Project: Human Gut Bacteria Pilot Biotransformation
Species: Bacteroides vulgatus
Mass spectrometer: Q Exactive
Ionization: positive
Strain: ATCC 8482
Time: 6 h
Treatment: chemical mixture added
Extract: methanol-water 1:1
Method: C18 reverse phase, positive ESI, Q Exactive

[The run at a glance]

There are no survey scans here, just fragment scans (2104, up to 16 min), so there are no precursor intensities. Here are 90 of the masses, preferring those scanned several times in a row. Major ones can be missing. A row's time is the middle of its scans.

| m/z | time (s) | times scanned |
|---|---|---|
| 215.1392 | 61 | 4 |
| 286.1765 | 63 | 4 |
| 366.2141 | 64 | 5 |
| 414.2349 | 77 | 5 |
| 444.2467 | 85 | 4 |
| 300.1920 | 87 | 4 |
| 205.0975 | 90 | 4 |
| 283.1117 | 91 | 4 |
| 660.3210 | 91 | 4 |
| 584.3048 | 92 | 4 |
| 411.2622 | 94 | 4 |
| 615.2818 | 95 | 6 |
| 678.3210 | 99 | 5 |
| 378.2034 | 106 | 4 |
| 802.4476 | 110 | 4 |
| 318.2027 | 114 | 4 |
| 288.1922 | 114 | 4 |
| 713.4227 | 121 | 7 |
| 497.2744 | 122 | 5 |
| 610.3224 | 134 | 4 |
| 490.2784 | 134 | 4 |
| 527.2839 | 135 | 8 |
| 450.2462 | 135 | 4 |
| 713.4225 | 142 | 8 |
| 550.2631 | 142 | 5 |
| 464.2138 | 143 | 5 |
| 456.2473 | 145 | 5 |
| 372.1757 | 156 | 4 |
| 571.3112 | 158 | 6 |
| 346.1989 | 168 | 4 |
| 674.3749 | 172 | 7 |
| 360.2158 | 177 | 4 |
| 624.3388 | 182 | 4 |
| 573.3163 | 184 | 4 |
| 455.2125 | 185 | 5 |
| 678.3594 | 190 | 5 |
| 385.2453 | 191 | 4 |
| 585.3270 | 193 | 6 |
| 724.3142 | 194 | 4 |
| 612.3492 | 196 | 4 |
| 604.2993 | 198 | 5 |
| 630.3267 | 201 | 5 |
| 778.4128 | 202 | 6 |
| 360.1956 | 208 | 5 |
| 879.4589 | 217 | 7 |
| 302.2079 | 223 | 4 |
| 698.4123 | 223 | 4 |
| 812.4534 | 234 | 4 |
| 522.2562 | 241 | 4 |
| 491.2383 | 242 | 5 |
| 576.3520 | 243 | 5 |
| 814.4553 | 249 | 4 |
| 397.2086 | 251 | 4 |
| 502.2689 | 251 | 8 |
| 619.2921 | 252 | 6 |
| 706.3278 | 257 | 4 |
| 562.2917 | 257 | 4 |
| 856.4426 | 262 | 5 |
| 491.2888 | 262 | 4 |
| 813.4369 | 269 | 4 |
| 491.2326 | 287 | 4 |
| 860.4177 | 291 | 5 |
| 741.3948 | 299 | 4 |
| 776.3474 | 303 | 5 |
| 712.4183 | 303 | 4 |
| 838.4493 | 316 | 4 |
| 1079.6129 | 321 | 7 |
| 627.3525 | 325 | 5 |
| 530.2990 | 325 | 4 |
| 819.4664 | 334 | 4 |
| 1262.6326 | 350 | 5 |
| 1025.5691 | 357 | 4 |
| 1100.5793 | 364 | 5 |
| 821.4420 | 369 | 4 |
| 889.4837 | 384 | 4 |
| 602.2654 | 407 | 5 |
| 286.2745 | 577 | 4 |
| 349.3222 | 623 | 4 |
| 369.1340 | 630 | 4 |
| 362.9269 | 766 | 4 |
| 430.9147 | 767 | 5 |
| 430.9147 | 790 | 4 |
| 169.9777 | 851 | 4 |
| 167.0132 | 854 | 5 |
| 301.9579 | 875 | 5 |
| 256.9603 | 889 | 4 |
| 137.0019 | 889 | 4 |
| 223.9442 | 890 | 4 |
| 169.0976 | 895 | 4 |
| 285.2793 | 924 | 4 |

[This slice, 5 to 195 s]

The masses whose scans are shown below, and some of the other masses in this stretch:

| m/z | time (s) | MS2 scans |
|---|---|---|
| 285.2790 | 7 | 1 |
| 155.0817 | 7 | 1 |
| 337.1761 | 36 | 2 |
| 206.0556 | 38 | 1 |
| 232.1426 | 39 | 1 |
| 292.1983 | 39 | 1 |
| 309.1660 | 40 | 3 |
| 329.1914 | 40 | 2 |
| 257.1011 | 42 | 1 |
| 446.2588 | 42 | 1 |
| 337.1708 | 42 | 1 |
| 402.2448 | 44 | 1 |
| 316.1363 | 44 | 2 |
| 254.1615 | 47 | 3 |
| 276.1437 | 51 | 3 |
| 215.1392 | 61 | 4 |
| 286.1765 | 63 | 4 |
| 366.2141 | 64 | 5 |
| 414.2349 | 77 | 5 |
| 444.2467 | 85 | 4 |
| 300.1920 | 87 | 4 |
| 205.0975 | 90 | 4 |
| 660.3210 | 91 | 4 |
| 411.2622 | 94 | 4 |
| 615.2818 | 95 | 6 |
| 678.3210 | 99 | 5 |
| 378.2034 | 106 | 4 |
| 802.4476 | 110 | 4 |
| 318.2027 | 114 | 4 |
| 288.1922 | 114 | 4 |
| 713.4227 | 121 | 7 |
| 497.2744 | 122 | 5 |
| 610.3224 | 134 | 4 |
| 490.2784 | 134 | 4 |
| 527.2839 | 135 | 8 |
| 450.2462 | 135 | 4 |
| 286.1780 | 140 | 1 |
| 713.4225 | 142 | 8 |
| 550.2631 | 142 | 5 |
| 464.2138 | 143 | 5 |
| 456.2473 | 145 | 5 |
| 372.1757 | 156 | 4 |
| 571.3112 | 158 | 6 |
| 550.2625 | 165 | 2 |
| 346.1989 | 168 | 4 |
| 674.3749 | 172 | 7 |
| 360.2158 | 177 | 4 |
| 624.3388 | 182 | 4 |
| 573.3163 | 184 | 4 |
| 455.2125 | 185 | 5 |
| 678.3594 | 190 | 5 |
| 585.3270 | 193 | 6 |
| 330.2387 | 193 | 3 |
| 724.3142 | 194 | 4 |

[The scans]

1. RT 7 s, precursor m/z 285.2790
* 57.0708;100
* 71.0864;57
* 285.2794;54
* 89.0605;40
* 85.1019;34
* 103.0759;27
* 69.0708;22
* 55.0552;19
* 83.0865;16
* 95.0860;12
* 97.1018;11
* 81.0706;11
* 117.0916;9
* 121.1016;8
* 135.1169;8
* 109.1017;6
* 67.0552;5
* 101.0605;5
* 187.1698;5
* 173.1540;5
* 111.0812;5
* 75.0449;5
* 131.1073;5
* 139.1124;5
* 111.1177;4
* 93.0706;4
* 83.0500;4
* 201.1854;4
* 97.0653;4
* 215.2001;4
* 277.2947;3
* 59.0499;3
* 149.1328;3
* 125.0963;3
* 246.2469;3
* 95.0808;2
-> [M+H]+ of C18H36O2; probably stearic acid, CCCCCCCCCCCCCCCCCC(=O)O or a near isomer. Estimated probability 0.82. Likely class: Fatty Acyls.
Peaks: 55.0552 C4H7+ | 57.0708 C4H9+ | 67.0552 C5H7+ | 69.0708 C5H9+ | 71.0864 C5H11+ | 75.0449 C3H7O2+ | 81.0706 C6H9+ | 83.0865 C6H11+ | 85.1019 C6H13+ | 93.0706 C7H9+ | 95.0860 C7H11+ | 97.1018 C7H13+ | 101.0605 C5H9O2+ | 103.0759 C5H11O2+ | 109.1017 C8H13+ | 111.0812 C7H11O+ | 111.1177 C8H15+ | 117.0916 C6H13O2+ | 121.1016 C9H13+ | 131.1073 C7H15O2+ | 135.1169 C10H15+ | 139.1124 C9H15O+ | 173.1540 C10H21O2+ | 187.1698 C11H23O2+ | 285.2794 C18H37O2+ precursor
Candidates for C18H36O2 [M+H]+, with the chance of each: stearic acid, CCCCCCCCCCCCCCCCCC(=O)O (26%) | ethyl hexadecanoate, CCCCCCCCCCCCCCCC(=O)OCC (6%) | other (68%)

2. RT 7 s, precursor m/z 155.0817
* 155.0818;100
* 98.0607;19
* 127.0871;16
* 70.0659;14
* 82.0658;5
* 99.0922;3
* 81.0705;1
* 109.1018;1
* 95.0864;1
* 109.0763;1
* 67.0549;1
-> [M+H]+ of C7H10N2O2; probably Cyclo-prolylglycine, O=C1NCC(=O)N2CCCC12 or a near isomer. Estimated probability 0.75. Likely class: Carboxylic acids and derivatives.
Peaks: 70.0659 C4H8N+ | 81.0705 C6H9+ | 82.0658 C5H8N+ | 98.0607 C5H8NO+ | 99.0922 C5H11N2+ | 127.0871 C6H11N2O+ | 155.0818 C7H11N2O2+ precursor
Candidates for C7H10N2O2 [M+H]+, with the chance of each: Cyclo-prolylglycine, O=C1NCC(=O)N2CCCC12 (46%) | other (54%)

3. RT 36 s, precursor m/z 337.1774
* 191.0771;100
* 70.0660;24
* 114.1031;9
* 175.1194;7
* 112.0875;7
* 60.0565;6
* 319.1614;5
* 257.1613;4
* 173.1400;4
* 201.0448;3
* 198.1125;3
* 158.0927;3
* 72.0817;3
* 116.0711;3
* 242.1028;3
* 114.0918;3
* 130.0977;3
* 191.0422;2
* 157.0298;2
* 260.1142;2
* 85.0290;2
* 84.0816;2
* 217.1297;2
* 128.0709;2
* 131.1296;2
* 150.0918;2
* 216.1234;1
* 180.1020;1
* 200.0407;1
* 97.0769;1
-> Small ions: 114.1031 C5H12N3+, 112.0875 C5H10N3+.

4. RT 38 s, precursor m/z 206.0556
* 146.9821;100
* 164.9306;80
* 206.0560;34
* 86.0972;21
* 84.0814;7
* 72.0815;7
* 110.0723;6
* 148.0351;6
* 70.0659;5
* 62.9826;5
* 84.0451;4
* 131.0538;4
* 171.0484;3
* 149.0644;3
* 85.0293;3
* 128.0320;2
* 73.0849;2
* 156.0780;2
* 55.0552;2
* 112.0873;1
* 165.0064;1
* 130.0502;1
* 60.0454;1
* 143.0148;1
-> Tentatively Phosphocholine, C[N+](C)(C)CCOP(=O)([O-])O (C5H14NO4P, [M+Na]+). Estimated probability 0.67.
Peaks: 70.0659 C4H8N+ | 72.0815 C4H10N+ | 84.0451 C4H6NO+ | 84.0814 C5H10N+ | 86.0972 C5H12N+ | 146.9821 C2H5NaO4P+ | 206.0560 C5H14NNaO4P+ precursor
Candidates for C5H14NO4P [M+Na]+, with the chance of each: Phosphocholine, C[N+](C)(C)CCOP(=O)([O-])O (67%) | other (33%)

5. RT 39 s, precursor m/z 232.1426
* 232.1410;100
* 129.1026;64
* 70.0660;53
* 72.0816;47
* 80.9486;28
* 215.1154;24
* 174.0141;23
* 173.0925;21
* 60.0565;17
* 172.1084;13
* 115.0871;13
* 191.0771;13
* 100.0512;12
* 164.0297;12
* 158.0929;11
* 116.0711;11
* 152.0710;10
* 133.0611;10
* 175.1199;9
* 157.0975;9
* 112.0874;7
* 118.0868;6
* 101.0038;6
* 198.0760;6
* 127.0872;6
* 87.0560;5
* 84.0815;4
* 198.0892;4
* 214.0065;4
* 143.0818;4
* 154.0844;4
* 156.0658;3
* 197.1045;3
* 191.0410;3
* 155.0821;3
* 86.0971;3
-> Likely formula C8H17N5O3 ([M+H]+, ion C8H18N5O3+). Estimated probability 0.83. Likely class: Carboxylic acids and derivatives.
Peaks: 70.0660 C4H8N+ | 72.0816 C4H10N+ | 84.0815 C5H10N+ | 86.0971 C5H12N+ | 87.0560 C3H7N2O+ | 100.0512 C3H6N3O+ | 112.0874 C5H10N3+ | 115.0871 C5H11N2O+ | 116.0711 C5H10NO2+ | 118.0868 C5H12NO2+ | 127.0872 C6H11N2O+ | 129.1026 C6H13N2O+ | 133.0611 C4H9N2O3+ | 143.0818 C6H11N2O2+ | 155.0821 C7H11N2O2+ | 157.0975 C7H13N2O2+ | 158.0929 C6H12N3O2+ | 172.1084 C7H14N3O2+ | 173.0925 C7H13N2O3+ | 175.1199 C6H15N4O2+ | 197.1045 C8H13N4O2+ | 215.1154 C8H15N4O3+ | 232.1410 C8H18N5O3+ precursor

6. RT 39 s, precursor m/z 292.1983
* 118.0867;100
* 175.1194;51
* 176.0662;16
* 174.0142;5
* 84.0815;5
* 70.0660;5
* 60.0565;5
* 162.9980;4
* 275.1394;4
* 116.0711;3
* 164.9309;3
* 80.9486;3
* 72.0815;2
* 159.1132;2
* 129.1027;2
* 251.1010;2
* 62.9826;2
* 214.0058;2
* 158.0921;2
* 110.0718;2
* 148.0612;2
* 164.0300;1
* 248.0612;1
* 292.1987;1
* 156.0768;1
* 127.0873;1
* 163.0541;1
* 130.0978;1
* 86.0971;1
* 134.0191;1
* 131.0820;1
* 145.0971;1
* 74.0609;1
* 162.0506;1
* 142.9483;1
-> Small ions: 118.0867 C5H12NO2+.

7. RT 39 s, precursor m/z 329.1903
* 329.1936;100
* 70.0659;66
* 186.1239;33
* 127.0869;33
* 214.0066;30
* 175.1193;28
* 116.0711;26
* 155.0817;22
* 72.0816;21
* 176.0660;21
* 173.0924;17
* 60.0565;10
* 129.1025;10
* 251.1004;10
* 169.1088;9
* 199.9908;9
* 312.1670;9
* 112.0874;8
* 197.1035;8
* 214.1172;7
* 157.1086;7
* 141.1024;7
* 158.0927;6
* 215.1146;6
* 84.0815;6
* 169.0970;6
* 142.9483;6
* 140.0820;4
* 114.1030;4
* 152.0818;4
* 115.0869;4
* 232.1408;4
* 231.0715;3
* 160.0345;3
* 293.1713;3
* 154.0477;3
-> Small ions: 173.0924 C7H13N2O3+, 158.0927 C6H12N3O2+, 157.1086 C6H13N4O+, 155.0817 C7H11N2O2+, 141.1024 C7H13N2O+, 129.1025 C6H13N2O+, 127.0869 C6H11N2O+, 116.0711 C5H10NO2+, 115.0869 C5H11N2O+, 114.1030 C5H12N3+, 112.0874 C5H10N3+, 84.0815 C5H10N+, 72.0816 C4H10N+, 70.0659 C4H8N+. Possible markers: 70.0659 (proline immonium).

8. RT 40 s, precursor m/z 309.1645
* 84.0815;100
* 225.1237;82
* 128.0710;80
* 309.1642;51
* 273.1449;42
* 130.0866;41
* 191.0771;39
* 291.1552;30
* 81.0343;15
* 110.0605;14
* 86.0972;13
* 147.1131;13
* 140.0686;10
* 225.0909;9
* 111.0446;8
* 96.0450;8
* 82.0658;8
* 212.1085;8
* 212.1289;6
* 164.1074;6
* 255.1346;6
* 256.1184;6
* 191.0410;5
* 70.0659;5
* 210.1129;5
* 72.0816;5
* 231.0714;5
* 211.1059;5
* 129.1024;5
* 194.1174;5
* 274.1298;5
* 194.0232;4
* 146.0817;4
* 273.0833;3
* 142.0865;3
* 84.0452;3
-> Neutral losses: H2O to 291.1552. Small ions: 164.1074 C10H14NO+, 147.1131 C6H15N2O2+, 130.0866 C6H12NO2+, 128.0710 C6H10NO2+, 111.0446 C6H7O2+, 110.0605 C6H8NO+, 96.0450 C5H6NO+, 86.0972 C5H12N+, 84.0815 C5H10N+, 82.0658 C5H8N+, 81.0343 C5H5O+, 72.0816 C4H10N+, 70.0659 C4H8N+. Possible markers: 84.0815 (lysine or pipecolate immonium).

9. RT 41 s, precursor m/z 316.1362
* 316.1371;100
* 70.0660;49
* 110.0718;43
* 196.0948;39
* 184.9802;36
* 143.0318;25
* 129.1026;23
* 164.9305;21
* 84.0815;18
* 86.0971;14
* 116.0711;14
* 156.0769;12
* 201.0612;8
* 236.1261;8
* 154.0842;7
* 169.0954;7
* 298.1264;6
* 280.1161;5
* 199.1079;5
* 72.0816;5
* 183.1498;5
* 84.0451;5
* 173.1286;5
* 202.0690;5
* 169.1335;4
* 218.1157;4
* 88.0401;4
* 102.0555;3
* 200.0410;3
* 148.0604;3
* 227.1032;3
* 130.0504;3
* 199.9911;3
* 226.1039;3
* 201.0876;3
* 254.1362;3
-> [M+Na]+ of C12H23NO7; probably CC(C)CC(NC(C=O)C(O)C(O)C(O)CO)C(=O)O or a near isomer. Estimated probability 0.80.
Peaks: 70.0660 C4H8N+ | 72.0816 C4H10N+ | 84.0451 C4H6NO+ | 84.0815 C5H10N+ | 86.0971 C5H12N+ | 88.0401 C3H6NO2+ | 102.0555 C4H8NO2+ | 116.0711 C5H10NO2+ | 130.0504 C5H8NO3+ | 143.0318 C4H8NaO4+ | 148.0604 C5H10NO4+ | 154.0842 C6H13NNaO2+ | 196.0948 C8H15NNaO3+ | 202.0690 C6H13NNaO5+ | 236.1261 C11H19NNaO3+ | 254.1362 C11H21NNaO4+ | 298.1264 C12H21NNaO6+ | 316.1371 C12H23NNaO7+ precursor
Candidates for C12H23NO7 [M+Na]+, with the chance of each: CC(C)CC(NC(C=O)C(O)C(O)C(O)CO)C(=O)O (20%) | CCC(C)C(NC(C=O)C(O)C(O)C(O)CO)C(=O)O (in silico) (3%) | other (77%)

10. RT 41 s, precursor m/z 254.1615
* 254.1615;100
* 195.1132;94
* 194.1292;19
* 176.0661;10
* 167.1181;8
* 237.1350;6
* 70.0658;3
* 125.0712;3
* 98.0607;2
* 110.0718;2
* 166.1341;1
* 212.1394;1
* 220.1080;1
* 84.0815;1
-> Tentatively Verpacamide A, NC(N)=NCCCC1NC(=O)C2CCCN2C1=O or a related isomer (C11H19N5O2, [M+H]+). Estimated probability 0.60. Likely class: Carboxylic acids and derivatives.
Peaks: 167.1181 C9H15N2O+ | 194.1292 C10H16N3O+ | 195.1132 C10H15N2O2+ | 237.1350 C11H17N4O2+ | 254.1615 C11H20N5O2+ precursor

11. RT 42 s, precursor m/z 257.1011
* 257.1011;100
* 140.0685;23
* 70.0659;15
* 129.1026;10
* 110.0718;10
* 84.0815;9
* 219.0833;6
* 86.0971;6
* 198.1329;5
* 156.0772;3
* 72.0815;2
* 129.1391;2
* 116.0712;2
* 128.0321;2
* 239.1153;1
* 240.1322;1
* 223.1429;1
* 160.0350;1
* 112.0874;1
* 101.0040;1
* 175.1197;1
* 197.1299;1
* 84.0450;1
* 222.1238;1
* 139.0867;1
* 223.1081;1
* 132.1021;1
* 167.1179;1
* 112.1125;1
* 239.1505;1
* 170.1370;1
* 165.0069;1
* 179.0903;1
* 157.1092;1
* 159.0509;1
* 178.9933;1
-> Tentatively Cyclo(his-pro), O=C1C(Cc2cnc[nH]2)N=C(O)C2CCCN12 (C11H14N4O2, [M+Na]+). Estimated probability 0.67. Likely class: Carboxylic acids and derivatives. This ion alone may not settle the call.
Peaks: 70.0659 C4H8N+ | 72.0815 C4H10N+ | 84.0450 C4H6NO+ | 84.0815 C5H10N+ | 86.0971 C5H12N+ | 110.0718 C5H8N3+ | 112.0874 C5H10N3+ | 116.0712 C5H10NO2+ | 139.0867 C7H11N2O+ | 140.0685 C5H11NNaO2+ | 156.0772 C6H10N3O2+ | 257.1011 C11H14N4NaO2+ precursor

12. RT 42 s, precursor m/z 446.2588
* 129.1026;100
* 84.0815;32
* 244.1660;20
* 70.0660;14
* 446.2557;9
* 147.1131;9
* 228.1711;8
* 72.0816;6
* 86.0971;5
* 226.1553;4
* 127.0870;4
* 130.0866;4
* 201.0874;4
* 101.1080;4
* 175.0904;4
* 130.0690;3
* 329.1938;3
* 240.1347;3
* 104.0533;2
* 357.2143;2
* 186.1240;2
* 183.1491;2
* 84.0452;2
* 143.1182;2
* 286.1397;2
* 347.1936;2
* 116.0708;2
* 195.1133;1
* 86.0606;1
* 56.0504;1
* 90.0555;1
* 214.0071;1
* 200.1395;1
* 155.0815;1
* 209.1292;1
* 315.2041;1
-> Small ions: 147.1131 C6H15N2O2+, 129.1026 C6H13N2O+, 86.0971 C5H12N+, 84.0815 C5H10N+, 72.0816 C4H10N+. Possible markers: 84.0815 (lysine or pipecolate immonium).

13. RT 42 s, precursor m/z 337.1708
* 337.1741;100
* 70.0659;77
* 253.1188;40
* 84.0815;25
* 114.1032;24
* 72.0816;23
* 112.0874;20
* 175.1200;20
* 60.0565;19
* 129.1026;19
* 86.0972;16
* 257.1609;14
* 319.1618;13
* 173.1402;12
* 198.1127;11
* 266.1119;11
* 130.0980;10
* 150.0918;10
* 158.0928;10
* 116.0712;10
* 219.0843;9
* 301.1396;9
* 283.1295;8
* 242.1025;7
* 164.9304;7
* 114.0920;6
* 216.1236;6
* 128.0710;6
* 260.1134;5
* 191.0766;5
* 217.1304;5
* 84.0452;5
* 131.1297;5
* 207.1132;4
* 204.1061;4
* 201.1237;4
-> Likely formula C12H24N4O7 ([M+H]+, ion C12H25N4O7+). This scan alone may not settle the call. Estimated probability 0.88.
Peaks: 70.0659 C4H8N+ | 72.0816 C4H10N+ | 84.0452 C4H6NO+ | 84.0815 C5H10N+ | 86.0972 C5H12N+ | 112.0874 C5H10N3+ | 114.1032 C5H12N3+ | 116.0712 C5H10NO2+ | 128.0710 C6H10NO2+ | 129.1026 C6H13N2O+ | 130.0980 C5H12N3O+ | 131.1297 C5H15N4+ | 150.0918 C9H12NO+ | 158.0928 C6H12N3O2+ | 173.1402 C7H17N4O+ | 175.1200 C6H15N4O2+ | 198.1127 C10H16NO3+ | 201.1237 C9H17N2O3+ | 207.1132 C11H15N2O2+ | 216.1236 C10H18NO4+ | 217.1304 C8H17N4O3+ | 242.1025 C11H16NO5+ | 257.1609 C11H21N4O3+ | 260.1134 C11H18NO6+ | 319.1618 C12H23N4O6+ | 337.1741 C12H25N4O7+ precursor
Candidates for C12H24N4O7 [M+H]+, with the chance of each: N2-Fructopyranosylarginine, N=C(N)NCCCC(NCC1(O)OCC(O)C(O)C1O)C(=O)O (12%) | NC(N)=NCCCC(NCC(=O)C(O)C(O)C(O)CO)C(=O)O (10%) | NC(N)=NCCCC(NC(C=O)C(O)C(O)C(O)CO)C(=O)O (in silico) (5%) | N=C(N)N(CCCC(N)C(=O)O)CC1(O)OCC(O)C(O)C1O (3%) | other (70%)

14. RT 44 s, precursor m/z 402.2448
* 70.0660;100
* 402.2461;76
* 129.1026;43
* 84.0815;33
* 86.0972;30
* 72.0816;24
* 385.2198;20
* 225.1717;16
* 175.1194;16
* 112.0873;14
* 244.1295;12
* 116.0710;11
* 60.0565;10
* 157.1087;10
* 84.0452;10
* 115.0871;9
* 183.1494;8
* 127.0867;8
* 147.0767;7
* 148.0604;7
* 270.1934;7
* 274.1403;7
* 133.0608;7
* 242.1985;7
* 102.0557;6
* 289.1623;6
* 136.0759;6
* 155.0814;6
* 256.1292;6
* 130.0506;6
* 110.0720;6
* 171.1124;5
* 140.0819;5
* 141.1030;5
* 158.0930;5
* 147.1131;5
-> Likely formula C16H31N7O5 ([M+H]+, ion C16H32N7O5+). This scan alone may not settle the call. Estimated probability 0.72.
Peaks: 70.0660 C4H8N+ | 72.0816 C4H10N+ | 84.0452 C4H6NO+ | 84.0815 C5H10N+ | 86.0972 C5H12N+ | 102.0557 C4H8NO2+ | 110.0720 C5H8N3+ | 112.0873 C5H10N3+ | 115.0871 C5H11N2O+ | 116.0710 C5H10NO2+ | 127.0867 C6H11N2O+ | 129.1026 C6H13N2O+ | 130.0506 C5H8NO3+ | 133.0608 C4H9N2O3+ | 136.0759 C8H10NO+ | 140.0819 C6H10N3O+ | 141.1030 C7H13N2O+ | 147.0767 C5H11N2O3+ | 147.1131 C6H15N2O2+ | 148.0604 C5H10NO4+ | 155.0814 C7H11N2O2+ | 157.1087 C6H13N4O+ | 158.0930 C6H12N3O2+ | 171.1124 C8H15N2O2+ | 175.1194 C6H15N4O2+ | 183.1494 C10H19N2O+ | 225.1717 C11H21N4O+ | 242.1985 C11H24N5O+ | 244.1295 C10H18N3O4+ | 256.1292 C11H18N3O4+ | 270.1934 C12H24N5O2+ | 274.1403 C11H20N3O5+ | 289.1623 C10H21N6O4+ | 385.2198 C16H29N6O5+ | 402.2461 C16H32N7O5+ precursor

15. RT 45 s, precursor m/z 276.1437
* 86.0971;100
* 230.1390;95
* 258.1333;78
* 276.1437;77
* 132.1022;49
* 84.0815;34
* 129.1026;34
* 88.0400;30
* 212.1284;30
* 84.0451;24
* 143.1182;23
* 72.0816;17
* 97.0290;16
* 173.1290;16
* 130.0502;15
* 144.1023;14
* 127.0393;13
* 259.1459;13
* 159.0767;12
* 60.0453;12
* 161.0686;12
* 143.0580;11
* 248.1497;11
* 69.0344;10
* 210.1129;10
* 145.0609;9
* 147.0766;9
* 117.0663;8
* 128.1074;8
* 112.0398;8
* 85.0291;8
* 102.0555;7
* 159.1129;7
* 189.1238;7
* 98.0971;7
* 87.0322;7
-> Comes out with scan 10, and the two masses fit one molecule, C11H19N5O2, as [M+H]+ there and [M+Na]+ here. The ion is then C11H19N5NaO2+.
Peaks: 60.0453 C2H6NO+ | 69.0344 C4H5O+ | 72.0816 C4H10N+ | 84.0451 C4H6NO+ | 84.0815 C5H10N+ | 85.0291 C4H5O2+ | 86.0971 C5H12N+ | 88.0400 C3H6NO2+ | 97.0290 C5H5O2+ | 98.0971 C6H12N+ | 102.0555 C4H8NO2+ | 112.0398 C5H6NO2+ | 117.0663 C4H9N2O2+ | 127.0393 C7H6NNa+• | 128.1074 C7H14NO+ | 129.1026 C6H13N2O+ | 130.0502 C6H7N2Na+• | 132.1022 C6H14NO2+ | 143.0580 C7H8N2Na+ | 143.1182 C7H15N2O+ | 144.1023 C7H14NO2+ | 159.0767 C7H10N3Na+• | 159.1129 C7H15N2O2+ | 161.0686 C7H10N2NaO+ | 173.1290 C8H17N2O2+ | 212.1284 C9H16N4O2+• | 230.1390 C10H17N5Na+ | 248.1497 C10H19N5NaO+ | 258.1333 C11H17N5NaO+ | 276.1437 C11H19N5NaO2+ precursor

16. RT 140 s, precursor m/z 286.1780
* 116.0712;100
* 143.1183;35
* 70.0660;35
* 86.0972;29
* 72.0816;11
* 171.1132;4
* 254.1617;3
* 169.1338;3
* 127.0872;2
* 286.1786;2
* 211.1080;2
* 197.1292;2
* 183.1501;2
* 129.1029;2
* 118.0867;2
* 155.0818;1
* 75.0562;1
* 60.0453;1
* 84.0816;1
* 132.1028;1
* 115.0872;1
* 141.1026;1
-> Tentatively Ala-Val-Pro, CC(N)C(=O)NC(C(=O)N1CCCC1C(=O)O)C(C)C or a related isomer (C13H23N3O4, [M+H]+). Estimated probability 0.51. Likely class: Carboxylic acids and derivatives.
Peaks: 70.0660 C4H8N+ | 72.0816 C4H10N+ | 86.0972 C5H12N+ | 116.0712 C5H10NO2+ | 143.1183 C7H15N2O+ | 171.1132 C8H15N2O2+ | 286.1786 C13H24N3O4+ precursor

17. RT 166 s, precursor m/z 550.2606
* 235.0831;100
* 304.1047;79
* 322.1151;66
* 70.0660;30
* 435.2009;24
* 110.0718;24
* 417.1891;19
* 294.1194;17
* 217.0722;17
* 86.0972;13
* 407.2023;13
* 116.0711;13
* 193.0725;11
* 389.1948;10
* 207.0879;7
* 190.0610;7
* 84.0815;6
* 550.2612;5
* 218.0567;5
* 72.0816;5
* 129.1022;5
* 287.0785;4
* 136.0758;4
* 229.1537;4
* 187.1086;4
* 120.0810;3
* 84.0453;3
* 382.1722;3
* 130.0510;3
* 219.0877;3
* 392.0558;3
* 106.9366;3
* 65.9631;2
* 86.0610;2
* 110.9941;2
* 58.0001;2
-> Likely formula C24H35N7O8 ([M+H]+, ion C24H36N7O8+). Estimated probability 0.86. Likely class: Polypeptides.
Peaks: 70.0660 C4H8N+ | 72.0816 C4H10N+ | 84.0815 C5H10N+ | 86.0972 C5H12N+ | 110.0718 C5H8N3+ | 116.0711 C5H10NO2+ | 129.1022 C6H13N2O+ | 190.0610 C9H8N3O2+ | 193.0725 C8H9N4O2+ | 218.0567 C10H8N3O3+ | 235.0831 C10H11N4O3+ | 322.1151 C13H16N5O5+ | 389.1948 C18H25N6O4+ | 407.2023 C15H29N5O8+• | 417.1891 C19H25N6O5+ | 550.2612 C24H36N7O8+ precursor

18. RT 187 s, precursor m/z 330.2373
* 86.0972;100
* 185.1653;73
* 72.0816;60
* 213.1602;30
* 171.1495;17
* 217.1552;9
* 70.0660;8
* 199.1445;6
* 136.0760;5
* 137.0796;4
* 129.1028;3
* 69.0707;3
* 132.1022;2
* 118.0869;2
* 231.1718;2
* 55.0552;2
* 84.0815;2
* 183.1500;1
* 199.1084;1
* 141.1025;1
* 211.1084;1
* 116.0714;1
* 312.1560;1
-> Small ions: 171.1495 C9H19N2O+, 86.0972 C5H12N+, 72.0816 C4H10N+. Possible markers: 86.0972 (leucine or isoleucine immonium).

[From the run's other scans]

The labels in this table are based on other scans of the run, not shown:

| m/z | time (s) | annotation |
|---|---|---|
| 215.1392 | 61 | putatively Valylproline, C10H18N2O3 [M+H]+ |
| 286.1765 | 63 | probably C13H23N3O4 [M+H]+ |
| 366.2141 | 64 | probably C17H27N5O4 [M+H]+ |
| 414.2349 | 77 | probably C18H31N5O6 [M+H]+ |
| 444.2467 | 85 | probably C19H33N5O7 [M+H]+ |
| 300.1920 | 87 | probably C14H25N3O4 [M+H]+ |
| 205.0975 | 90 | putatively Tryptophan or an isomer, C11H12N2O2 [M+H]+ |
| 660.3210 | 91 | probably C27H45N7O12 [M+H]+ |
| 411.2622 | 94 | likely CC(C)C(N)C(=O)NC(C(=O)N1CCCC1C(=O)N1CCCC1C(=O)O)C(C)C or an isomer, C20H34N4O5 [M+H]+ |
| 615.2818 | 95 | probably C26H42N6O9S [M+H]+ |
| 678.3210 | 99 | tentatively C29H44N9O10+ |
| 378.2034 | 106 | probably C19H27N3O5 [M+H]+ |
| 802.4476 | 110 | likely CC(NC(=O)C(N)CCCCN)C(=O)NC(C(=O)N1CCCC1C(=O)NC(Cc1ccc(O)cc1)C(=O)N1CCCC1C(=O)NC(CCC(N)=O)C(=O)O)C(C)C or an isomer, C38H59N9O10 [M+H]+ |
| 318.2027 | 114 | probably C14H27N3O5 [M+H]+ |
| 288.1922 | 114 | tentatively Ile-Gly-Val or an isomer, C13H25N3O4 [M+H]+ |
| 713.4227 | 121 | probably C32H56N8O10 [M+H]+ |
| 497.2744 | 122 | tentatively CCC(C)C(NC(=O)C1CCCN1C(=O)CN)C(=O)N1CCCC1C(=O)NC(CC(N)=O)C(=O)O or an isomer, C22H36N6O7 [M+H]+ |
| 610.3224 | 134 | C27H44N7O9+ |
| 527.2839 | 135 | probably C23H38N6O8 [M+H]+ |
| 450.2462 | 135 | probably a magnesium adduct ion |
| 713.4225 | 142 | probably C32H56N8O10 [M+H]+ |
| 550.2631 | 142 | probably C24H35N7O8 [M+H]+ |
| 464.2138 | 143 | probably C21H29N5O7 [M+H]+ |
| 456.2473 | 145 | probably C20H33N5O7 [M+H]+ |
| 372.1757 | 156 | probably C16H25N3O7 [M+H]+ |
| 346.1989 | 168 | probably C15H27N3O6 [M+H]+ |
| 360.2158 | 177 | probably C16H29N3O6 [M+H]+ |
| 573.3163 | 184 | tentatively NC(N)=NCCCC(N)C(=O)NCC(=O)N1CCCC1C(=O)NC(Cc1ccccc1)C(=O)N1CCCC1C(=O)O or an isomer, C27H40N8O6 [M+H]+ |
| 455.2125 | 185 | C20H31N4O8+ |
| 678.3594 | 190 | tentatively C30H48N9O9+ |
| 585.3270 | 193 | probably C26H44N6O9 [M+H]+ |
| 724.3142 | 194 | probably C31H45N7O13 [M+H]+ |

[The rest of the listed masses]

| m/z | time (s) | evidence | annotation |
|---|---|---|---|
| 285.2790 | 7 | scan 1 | likely stearic acid or an isomer, C18H36O2 [M+H]+ |
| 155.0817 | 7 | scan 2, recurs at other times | likely Cyclo-prolylglycine or an isomer, C7H10N2O2 [M+H]+ (perhaps background, or a peak's tail) |
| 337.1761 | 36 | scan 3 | no label |
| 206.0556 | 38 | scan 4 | tentatively Phosphocholine, C5H14NO4P [M+Na]+ |
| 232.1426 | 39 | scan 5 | probably C8H17N5O3 [M+H]+ |
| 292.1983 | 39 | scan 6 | no label |
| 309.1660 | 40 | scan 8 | no label |
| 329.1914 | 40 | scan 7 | no label |
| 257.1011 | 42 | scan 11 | tentatively Cyclo(his-pro), C11H14N4O2 [M+Na]+ |
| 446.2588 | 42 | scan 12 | no label |
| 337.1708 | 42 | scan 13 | probably C12H24N4O7 [M+H]+ |
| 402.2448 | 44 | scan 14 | probably C16H31N7O5 [M+H]+ |
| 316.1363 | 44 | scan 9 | likely CC(C)CC(NC(C=O)C(O)C(O)C(O)CO)C(=O)O or an isomer, C12H23NO7 [M+Na]+ |
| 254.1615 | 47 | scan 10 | tentatively Verpacamide A or an isomer, C11H19N5O2 [M+H]+ |
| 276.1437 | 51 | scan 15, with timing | probably [M+Na]+ of the molecule that gives 254.1615 (tentatively Verpacamide A or an isomer) |
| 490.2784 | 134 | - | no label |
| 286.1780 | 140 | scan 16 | tentatively Ala-Val-Pro or an isomer, C13H23N3O4 [M+H]+ |
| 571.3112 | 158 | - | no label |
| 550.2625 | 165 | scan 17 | probably C24H35N7O8 [M+H]+ |
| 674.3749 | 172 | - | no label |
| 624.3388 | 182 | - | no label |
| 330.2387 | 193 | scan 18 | no label |

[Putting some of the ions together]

- At 47 s, 2 masses probably come from one molecule, tentatively Verpacamide A or an isomer (C11H19N5O2): 254.1615 [M+H]+ and 276.1437 [M+Na]+.